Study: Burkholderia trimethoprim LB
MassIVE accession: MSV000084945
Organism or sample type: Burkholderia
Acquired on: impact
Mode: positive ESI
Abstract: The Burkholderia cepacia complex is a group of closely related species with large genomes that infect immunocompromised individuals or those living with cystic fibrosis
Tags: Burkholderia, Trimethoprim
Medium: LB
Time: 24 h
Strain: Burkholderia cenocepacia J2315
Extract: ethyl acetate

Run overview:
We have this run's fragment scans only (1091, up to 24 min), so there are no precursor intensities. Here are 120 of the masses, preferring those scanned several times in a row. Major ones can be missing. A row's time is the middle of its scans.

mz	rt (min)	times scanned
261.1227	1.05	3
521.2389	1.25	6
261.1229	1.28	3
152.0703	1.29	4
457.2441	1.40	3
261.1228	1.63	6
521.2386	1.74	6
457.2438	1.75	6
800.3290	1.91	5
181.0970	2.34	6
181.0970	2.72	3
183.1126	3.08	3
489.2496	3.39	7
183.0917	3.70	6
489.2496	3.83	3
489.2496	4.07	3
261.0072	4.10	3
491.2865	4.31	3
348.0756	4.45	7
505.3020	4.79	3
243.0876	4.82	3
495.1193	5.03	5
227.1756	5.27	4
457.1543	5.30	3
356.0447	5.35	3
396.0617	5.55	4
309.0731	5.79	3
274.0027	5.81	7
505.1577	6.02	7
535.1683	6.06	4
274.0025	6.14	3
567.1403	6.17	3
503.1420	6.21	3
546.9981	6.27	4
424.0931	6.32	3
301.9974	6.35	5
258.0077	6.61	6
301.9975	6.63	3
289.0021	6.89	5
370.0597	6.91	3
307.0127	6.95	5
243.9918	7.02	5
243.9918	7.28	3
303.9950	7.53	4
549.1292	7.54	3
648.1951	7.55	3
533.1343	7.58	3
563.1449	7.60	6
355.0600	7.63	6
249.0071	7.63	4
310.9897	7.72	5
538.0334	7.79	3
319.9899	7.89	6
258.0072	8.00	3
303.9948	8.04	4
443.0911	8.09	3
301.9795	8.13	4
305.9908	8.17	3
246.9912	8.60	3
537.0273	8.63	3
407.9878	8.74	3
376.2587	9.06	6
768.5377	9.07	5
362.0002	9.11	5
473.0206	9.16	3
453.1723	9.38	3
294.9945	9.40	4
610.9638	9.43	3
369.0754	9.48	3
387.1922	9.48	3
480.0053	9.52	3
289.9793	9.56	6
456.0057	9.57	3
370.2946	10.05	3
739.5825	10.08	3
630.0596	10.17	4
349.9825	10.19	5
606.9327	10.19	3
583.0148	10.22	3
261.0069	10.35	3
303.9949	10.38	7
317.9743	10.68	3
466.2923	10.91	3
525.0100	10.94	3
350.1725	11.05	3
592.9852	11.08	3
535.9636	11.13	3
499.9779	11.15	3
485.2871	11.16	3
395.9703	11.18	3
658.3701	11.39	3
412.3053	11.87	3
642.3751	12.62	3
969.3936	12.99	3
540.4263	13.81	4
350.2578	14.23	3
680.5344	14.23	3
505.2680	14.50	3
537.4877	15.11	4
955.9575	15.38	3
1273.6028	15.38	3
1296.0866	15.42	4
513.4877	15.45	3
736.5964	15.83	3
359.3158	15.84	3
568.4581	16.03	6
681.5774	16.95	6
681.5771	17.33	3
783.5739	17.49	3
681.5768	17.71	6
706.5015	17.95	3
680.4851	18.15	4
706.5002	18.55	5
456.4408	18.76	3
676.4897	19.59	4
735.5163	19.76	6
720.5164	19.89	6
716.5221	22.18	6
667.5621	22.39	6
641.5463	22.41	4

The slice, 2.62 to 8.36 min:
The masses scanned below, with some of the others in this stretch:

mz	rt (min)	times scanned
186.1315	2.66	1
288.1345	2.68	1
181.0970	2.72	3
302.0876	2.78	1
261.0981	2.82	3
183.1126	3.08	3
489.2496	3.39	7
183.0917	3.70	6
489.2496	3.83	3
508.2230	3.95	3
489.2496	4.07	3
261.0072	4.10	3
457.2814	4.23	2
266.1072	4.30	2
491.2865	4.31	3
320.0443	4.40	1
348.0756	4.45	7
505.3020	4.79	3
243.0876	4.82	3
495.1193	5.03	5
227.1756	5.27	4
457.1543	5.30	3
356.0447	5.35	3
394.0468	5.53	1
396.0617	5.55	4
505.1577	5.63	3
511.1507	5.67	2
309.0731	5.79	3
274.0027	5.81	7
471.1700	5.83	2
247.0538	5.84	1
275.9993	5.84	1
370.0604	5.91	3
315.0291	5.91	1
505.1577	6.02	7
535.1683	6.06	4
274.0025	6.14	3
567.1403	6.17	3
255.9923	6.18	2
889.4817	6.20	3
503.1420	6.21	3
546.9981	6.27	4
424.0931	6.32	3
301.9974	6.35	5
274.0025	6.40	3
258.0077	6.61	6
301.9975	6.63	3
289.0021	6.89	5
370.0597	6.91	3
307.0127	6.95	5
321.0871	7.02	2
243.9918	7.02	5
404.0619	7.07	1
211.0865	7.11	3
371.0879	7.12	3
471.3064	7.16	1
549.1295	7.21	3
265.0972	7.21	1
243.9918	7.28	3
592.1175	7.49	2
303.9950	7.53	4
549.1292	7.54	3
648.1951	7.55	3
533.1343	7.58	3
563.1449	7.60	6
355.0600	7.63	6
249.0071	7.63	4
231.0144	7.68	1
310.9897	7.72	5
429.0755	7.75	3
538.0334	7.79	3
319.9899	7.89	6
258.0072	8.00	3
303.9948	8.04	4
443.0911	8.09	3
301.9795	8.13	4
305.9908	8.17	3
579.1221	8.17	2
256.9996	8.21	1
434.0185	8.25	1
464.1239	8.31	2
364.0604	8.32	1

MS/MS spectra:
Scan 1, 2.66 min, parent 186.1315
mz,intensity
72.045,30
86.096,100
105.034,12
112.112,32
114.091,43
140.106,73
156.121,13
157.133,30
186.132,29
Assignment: Ion C9H17N2O2+, likely [M+H]+ of C9H16N2O2; structure open. What was isolated is the M+1 isotope of that ion. (p = 0.71)

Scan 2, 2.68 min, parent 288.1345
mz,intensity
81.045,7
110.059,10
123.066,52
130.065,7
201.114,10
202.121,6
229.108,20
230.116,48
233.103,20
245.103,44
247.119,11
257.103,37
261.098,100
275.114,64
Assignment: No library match. No confident formula. By mass alone: 130.065 C9H8N+, 123.066 C5H7N4+, 81.045 C4H5N2+.

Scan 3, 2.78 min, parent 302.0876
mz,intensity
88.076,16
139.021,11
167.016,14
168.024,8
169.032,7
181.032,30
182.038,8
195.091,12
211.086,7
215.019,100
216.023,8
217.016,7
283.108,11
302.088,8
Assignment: Ion C13H20NO3S2+, likely [M+H]+ of C13H19NO3S2; structure open. (p = 0.73).
Fragment ions: 88.076 C4H10NO+; 139.021 C7H7OS+; 167.016 C8H7O2S+; 169.032 C8H9O2S+; 181.032 C9H9O2S+; 215.019 C9H11O2S2+; 302.088 C13H20NO3S2+ precursor

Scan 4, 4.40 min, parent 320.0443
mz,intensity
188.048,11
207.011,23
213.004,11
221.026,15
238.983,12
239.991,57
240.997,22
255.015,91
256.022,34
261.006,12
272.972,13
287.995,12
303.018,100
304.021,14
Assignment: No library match. No confident formula. Losses from the precursor: NH3 to 303.018.

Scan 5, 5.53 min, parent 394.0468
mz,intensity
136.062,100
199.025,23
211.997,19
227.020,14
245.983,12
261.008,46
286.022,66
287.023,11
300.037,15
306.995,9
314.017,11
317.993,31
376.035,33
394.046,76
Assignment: Likely iron adduct ion: FeC15H18N2O7+. (p = 0.59)

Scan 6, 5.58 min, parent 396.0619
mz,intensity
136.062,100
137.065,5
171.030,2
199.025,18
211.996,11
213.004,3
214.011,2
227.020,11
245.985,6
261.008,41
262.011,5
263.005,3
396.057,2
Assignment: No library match. Candidate ion formulas, none certain: C14H16N5O5P2+ 0.16. By mass alone: 136.062 C5H6N5+.

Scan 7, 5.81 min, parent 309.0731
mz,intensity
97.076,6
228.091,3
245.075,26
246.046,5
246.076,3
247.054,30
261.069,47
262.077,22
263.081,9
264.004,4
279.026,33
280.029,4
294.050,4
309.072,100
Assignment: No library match. Candidate ion formulas, none certain: C14H17N2O2S2+ 0.47. Losses from the precursor: CH4S to 261.069. By mass alone: 97.076 C5H9N2+.

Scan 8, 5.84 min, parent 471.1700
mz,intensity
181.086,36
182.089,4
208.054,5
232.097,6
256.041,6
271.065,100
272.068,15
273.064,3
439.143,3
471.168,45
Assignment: Tentative composition C23H27N4O5S+. (p = 0.69).
Fragment ions: 181.086 C10H13O3+; 208.054 C9H10N3OS+; 232.097 C13H14NO3+; 271.065 C13H11N4OS+; 471.168 C23H27N4O5S+ precursor

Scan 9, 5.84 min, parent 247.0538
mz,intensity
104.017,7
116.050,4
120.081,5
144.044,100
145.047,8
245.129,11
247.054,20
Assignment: Ion C12H11N2O2S+, likely [M+H]+ of C12H10N2O2S; structure open. (p = 0.87).
Fragment ions: 104.017 C3H6NOS+; 116.050 C8H6N+; 144.044 C9H6NO+; 247.054 C12H11N2O2S+ precursor

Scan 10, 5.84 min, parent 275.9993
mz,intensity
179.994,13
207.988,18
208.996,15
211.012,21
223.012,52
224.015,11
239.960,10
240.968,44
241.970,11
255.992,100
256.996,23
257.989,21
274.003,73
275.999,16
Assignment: Ion C10H12NO2S3+, likely [M+H]+ of C10H11NO2S3; structure open. What was isolated is the M+2 isotope of that ion. (p = 0.75)

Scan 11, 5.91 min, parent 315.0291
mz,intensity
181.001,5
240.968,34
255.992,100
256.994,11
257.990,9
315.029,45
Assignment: Tentatively 7-hydroxy-5,8-bis(methylsulanyl)-4H-1,4-benzothiazin-3-one, CSc1cc(O)c(SC)c2c1NC(=O)CS2 or a related isomer (C10H11NO2S3, [M+CH3CN+H]+). This ion alone may not settle the call. (p = 0.52).
Fragment ions: 240.968 C9H7NOS3+•; 255.992 C10H10NOS3+; 315.029 C12H15N2O2S3+ precursor

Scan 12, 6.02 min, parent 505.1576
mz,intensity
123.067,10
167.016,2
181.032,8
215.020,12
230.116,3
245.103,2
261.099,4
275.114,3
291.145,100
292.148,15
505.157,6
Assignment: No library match. Candidate ion formulas, none certain: C23H29N4O5S2+ 0.10.

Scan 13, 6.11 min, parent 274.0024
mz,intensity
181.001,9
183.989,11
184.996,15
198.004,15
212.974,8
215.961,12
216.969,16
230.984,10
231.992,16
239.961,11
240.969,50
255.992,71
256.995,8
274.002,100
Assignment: C10H11NO2S3, seen as [M+H]+. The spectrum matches 7-hydroxy-5,8-bis(methylsulanyl)-4H-1,4-benzothiazin-3-one, CSc1cc(O)c(SC)c2c1NC(=O)CS2 (MSI level 2). A positional isomer or stereoisomer could give the same spectrum.
Fragment ions: 181.001 C8H7NS2+•; 183.989 C7H6NOS2+; 184.996 C7H7NOS2+•; 198.004 C8H8NOS2+; 212.974 C8H7NS3+•; 215.961 C7H6NOS3+; 216.969 C7H7NOS3+•; 230.984 C8H9NOS3+•; 231.992 C8H10NOS3+; 239.961 C9H6NOS3+; 240.969 C9H7NOS3+•; 255.992 C10H10NOS3+; 274.002 C10H12NO2S3+ precursor

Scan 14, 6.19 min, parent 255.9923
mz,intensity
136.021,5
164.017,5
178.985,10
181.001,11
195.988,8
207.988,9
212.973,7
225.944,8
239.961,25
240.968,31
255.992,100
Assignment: Elutes with scan 13, and the two masses fit one molecule, C10H11NO2S3, as [M+H]+ there and [M+H-H2O]+ here. The ion is then C10H10NOS3+.
Fragment ions: 136.021 C7H6NS+; 178.985 C8H5NS2+•; 181.001 C8H7NS2+•; 195.988 C8H6NOS2+; 207.988 C9H6NOS2+; 212.973 C8H7NS3+•; 239.961 C9H6NOS3+; 240.968 C9H7NOS3+•; 255.992 C10H10NOS3+ precursor
Ranked candidates: CSC1=C(SC)C(=S)c2cc[nH]c2C1=O as [M+H]+ (in silico) (0.05); 7-hydroxy-5,8-bis(methylsulanyl)-4H-1,4-benzothiazin-3-one, CSc1cc(O)c(SC)c2c1NC(=O)CS2 as [M+H-H2O]+ (0.05); not listed (0.90)

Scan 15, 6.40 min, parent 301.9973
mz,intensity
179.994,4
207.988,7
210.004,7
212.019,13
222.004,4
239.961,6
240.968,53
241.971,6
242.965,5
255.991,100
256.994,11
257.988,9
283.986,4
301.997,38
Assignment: Likely metal adduct ion. (p = 0.57)

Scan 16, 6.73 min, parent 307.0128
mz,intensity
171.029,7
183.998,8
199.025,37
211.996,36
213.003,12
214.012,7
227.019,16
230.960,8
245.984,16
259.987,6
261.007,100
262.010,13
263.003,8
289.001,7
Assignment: [M+H]+ of C11H14O4S3; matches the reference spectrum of CSc1c(O)c(SC)c(SC)c(O)c1CC(=O)O.
Fragment ions: 171.029 C8H11S2+; 199.025 C9H11OS2+; 211.996 C9H8O2S2+•; 227.019 C10H11O2S2+; 230.960 C8H7O2S3+; 245.984 C9H10O2S3+•; 261.007 C10H13O2S3+; 289.001 C11H13O3S3+

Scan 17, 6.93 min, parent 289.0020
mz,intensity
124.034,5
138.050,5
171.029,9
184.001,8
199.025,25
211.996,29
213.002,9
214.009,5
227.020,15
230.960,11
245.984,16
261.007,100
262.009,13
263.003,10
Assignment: This mass peaks at the same time as that of scan 16, and the two masses fit one molecule, C11H14O4S3, as [M+H]+ there and [M+H-H2O]+ here. So this ion is probably C11H13O3S3+.
Fragment ions: 171.029 C8H11S2+; 199.025 C9H11OS2+; 211.996 C9H8O2S2+•; 227.020 C10H11O2S2+; 230.960 C8H7O2S3+; 245.984 C9H10O2S3+•; 261.007 C10H13O2S3+
Ranked candidates for C11H14O4S3 [M+H-H2O]+: CSc1c(O)c(SC)c(SC)c(O)c1CC(=O)O (0.11); not listed (0.89)

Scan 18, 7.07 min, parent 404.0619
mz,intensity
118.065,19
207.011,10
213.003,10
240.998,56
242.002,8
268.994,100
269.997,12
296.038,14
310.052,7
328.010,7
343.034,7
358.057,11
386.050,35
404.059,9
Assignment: Tentative composition C19H18NO5S2+. (p = 0.66).
Fragment ions: 118.065 C8H8N+; 207.011 C10H7O3S+; 213.003 C9H9O2S2+; 240.998 C10H9O3S2+; 268.994 C11H9O4S2+; 296.038 C16H10NO3S+; 310.052 C17H12NO3S+; 328.010 C16H10NO3S2+; 358.057 C18H16NO3S2+; 386.050 C19H16NO4S2+; 404.059 C19H18NO5S2+ precursor

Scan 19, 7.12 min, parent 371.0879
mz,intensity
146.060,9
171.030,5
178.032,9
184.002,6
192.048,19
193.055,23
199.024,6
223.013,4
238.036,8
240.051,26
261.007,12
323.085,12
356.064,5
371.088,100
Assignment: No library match. Candidate ion formulas, none certain: C19H19N2O2S2+ 0.50. Losses from the precursor: CH4S to 323.085.

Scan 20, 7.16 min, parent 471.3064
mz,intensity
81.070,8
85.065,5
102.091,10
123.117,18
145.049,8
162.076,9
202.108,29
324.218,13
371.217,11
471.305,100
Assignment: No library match. Candidate ion formulas, none certain: C24H43N2O7+ 0.68. If C24H43N2O7+: fragments: 371.217 C18H31N2O6+, 202.108 C9H16NO4+, 162.076 C6H12NO4+, 145.049 C6H9O4+, 123.117 C9H15+, 102.091 C5H12NO+, 85.065 C5H9O+, 81.070 C6H9+.

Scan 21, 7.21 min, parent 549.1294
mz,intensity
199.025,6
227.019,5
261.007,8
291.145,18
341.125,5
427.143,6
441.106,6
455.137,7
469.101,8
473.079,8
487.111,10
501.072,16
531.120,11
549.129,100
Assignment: Ion C18H20F3N8O9+; neutral C18H19F3N8O9, RDBE 12; structure open.
Fragment ions: 427.143 C16H18F3N8O3+; 469.101 C16H15F2N8O7+; 487.111 C16H17F2N8O8+; 501.072 C16H12F3N8O8+; 531.120 C18H18F3N8O8+; 549.129 C18H20F3N8O9+ precursor

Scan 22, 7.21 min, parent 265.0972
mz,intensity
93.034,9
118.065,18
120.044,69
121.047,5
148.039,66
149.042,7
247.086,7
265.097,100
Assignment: Ion C16H13N2O2+, likely [M+H]+ of C16H12N2O2; structure open. (p = 0.99).
Fragment ions: 93.034 C6H5O+; 118.065 C8H8N+; 120.044 C7H6NO+; 148.039 C8H6NO2+; 247.086 C16H11N2O+; 265.097 C16H13N2O2+ precursor
Ranked candidates for C16H12N2O2 [M+H]+: O=C1Nc2ccccc2C(=O)N2c3ccccc3CC12 (0.45); 2-hydroxy-2-(1H-indol-3-yl)-1H-indol-3-one, O=C1c2ccccc2NC1(O)c1c[nH]c2ccccc12 (0.04); not listed (0.51)

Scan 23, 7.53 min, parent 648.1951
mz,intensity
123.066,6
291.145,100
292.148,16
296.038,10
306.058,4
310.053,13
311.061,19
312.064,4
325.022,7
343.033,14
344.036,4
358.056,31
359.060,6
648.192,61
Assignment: Tentative composition C32H34N5O6S2+. (p = 0.50).
Fragment ions: 123.066 C5H7N4+; 648.192 C32H34N5O6S2+ precursor

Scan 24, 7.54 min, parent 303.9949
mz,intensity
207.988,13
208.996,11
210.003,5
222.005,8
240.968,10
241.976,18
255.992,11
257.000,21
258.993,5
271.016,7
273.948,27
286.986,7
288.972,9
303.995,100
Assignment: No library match. Candidate ion formulas, none certain: C12H12Cl2NO2S+ 0.09. Losses from the precursor: CH4S to 255.992.

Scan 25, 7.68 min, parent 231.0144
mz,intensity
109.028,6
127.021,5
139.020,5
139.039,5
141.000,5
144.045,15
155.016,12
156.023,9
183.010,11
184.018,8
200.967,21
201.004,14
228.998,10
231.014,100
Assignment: Ion C9H11O3S2+, likely [M+H]+ of C9H10O3S2; structure open. A better scan would help confirm this. (p = 0.79).
Fragment ions: 109.028 C6H5O2+; 127.021 C6H7OS+; 139.020 C7H7OS+; 139.039 C7H7O3+; 141.000 C6H5O2S+; 155.016 C7H7O2S+; 183.010 C8H7O3S+; 184.018 C8H8O3S+•; 200.967 C7H5O3S2+; 201.004 C8H9O2S2+; 231.014 C9H11O3S2+ precursor

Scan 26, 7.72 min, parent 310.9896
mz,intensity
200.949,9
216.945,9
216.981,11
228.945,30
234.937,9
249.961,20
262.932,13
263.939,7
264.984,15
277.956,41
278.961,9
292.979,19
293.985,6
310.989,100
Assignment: Likely inorganic or metal-containing ion. (p = 0.80)

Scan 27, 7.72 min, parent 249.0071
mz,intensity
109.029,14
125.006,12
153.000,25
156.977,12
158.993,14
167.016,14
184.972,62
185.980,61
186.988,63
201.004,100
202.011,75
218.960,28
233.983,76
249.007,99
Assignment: Ion C9H13O2S3+, likely [M+H]+ of C9H12O2S3; structure open. (p = 1.00). Class: Phenols.
Fragment ions: 109.029 C6H5O2+; 125.006 C6H5OS+; 153.000 C7H5O2S+; 156.977 C6H5OS2+; 158.993 C6H7OS2+; 167.016 C8H7O2S+; 184.972 C7H5O2S2+; 185.980 C7H6O2S2+•; 186.988 C7H7O2S2+; 201.004 C8H9O2S2+; 202.011 C8H10O2S2+•; 218.960 C7H7O2S3+; 233.983 C8H10O2S3+•; 249.007 C9H13O2S3+ precursor

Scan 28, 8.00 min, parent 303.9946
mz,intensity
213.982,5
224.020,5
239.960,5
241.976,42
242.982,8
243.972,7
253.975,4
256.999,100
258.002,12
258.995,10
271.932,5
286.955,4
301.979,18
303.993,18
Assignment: C10H10NO6S2+ fits the precursor's mass; [M+H]+ of C10H9NO6S2. Structure not assigned.
Fragment ions: 243.972 C8H6NO4S2+; 256.999 C9H7NO6S+•; 303.993 C10H10NO6S2+ precursor

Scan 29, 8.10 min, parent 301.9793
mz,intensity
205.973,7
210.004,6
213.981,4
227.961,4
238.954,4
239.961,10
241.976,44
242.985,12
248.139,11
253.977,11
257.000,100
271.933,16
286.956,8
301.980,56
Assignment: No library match. Candidate ion formulas, none certain: C12H10Cl2NO2S+ 0.14.

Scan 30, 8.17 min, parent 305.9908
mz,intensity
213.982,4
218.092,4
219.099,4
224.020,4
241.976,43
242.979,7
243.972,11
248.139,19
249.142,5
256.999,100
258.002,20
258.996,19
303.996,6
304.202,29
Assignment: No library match. Candidate ion formulas, none certain: C9H8NO9S+ 0.16.

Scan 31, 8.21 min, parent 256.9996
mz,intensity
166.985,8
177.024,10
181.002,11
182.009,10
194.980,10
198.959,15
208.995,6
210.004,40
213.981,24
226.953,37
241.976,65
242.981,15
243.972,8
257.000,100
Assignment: Likely inorganic or metal-containing ion. (p = 0.65)

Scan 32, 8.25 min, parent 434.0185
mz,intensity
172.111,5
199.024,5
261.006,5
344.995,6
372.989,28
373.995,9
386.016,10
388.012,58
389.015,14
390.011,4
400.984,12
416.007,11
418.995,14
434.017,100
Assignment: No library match. No confident formula. Losses from the precursor: H2O to 416.007, CH2O2 to 388.012, CH4S to 386.016.

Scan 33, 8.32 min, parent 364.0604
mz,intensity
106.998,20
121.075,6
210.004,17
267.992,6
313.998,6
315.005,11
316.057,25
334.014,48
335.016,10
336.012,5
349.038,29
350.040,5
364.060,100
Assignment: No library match. No confident formula. Losses from the precursor: CH4S to 316.057. By mass alone: 121.075 C7H9N2+.

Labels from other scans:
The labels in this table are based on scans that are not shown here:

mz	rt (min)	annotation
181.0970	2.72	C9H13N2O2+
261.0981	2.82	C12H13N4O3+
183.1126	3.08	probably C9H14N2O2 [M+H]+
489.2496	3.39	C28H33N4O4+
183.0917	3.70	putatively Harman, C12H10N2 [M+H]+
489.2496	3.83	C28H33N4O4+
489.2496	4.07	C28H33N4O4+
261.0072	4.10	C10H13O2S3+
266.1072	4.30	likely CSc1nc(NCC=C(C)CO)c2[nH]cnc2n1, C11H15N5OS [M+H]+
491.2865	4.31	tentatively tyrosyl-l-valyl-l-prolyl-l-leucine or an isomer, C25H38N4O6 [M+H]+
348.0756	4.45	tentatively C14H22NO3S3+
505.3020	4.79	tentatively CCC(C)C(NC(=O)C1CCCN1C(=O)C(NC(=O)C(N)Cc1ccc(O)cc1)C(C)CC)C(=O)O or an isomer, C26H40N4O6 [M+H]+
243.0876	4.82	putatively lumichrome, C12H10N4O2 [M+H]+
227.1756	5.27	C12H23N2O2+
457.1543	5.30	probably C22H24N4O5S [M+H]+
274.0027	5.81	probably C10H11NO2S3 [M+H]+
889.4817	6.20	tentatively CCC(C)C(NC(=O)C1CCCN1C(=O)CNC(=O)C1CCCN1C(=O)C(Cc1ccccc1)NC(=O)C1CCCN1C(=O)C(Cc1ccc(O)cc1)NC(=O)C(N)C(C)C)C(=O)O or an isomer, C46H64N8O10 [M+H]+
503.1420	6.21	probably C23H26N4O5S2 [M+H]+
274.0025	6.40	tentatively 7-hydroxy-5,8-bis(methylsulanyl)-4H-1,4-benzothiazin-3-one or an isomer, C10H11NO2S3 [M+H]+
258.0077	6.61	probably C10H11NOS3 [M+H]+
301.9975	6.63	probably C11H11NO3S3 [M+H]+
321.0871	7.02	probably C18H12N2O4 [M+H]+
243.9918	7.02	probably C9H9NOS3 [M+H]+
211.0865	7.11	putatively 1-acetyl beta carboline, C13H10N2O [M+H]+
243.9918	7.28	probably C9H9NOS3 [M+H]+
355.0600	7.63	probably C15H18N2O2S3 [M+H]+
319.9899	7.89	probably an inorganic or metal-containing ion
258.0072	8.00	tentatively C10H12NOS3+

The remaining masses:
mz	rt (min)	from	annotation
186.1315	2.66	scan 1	perhaps an isotope peak of C9H17N2O2+
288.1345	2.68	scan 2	no label
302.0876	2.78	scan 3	probably C13H19NO3S2 [M+H]+
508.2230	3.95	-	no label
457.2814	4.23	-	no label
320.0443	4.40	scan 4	no label
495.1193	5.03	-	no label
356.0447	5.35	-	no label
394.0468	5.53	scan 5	probably an iron adduct ion
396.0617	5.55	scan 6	no label
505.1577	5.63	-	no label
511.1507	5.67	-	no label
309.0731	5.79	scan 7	no label
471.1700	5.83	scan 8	tentatively C23H27N4O5S+
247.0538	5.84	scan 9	probably C12H10N2O2S [M+H]+
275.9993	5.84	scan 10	perhaps an isotope peak of C10H12NO2S3+
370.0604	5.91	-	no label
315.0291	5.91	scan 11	tentatively 7-hydroxy-5,8-bis(methylsulanyl)-4H-1,4-benzothiazin-3-one or an isomer, C10H11NO2S3 [M+CH3CN+H]+
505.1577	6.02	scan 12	no label
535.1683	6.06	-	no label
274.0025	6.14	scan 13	putatively 7-hydroxy-5,8-bis(methylsulanyl)-4H-1,4-benzothiazin-3-one, C10H11NO2S3 [M+H]+
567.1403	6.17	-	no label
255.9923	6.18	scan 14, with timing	probably [M+H-H2O]+ of the molecule that gives 274.0025 (C10H11NO2S3)
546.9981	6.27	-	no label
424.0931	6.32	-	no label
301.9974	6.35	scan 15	probably a metal adduct ion
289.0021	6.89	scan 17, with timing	probably [M+H-H2O]+ of the molecule that gives 307.0127 (putatively CSc1c(O)c(SC)c(SC)c(O)c1CC(=O)O)
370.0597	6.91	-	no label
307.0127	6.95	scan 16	putatively CSc1c(O)c(SC)c(SC)c(O)c1CC(=O)O, C11H14O4S3 [M+H]+
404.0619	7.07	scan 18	tentatively C19H18NO5S2+
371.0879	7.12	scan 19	no label
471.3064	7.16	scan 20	no label
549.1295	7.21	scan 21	C18H20F3N8O9+
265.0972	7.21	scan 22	probably C16H12N2O2 [M+H]+
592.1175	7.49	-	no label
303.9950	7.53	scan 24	no label
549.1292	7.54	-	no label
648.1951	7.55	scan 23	tentatively C32H34N5O6S2+
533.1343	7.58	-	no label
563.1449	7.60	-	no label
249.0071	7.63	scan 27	probably C9H12O2S3 [M+H]+
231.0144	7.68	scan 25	probably C9H10O3S2 [M+H]+
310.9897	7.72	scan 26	probably an inorganic or metal-containing ion
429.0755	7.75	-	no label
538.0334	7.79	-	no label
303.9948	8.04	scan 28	probably C10H9NO6S2 [M+H]+
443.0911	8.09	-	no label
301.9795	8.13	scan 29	no label
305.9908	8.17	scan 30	no label
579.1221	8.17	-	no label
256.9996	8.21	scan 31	probably an inorganic or metal-containing ion
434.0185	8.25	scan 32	no label
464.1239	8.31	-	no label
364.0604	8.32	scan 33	no label

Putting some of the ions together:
- At 6.14 min, 2 masses probably come from one molecule, putatively 7-hydroxy-5,8-bis(methylsulanyl)-4H-1,4-benzothiazin-3-one (C10H11NO2S3): 274.0025 [M+H]+ and 255.9923 [M+H-H2O]+.
- At 6.95 min, 2 masses probably come from one molecule, putatively CSc1c(O)c(SC)c(SC)c(O)c1CC(=O)O (C11H14O4S3): 307.0127 [M+H]+ and 289.0021 [M+H-H2O]+.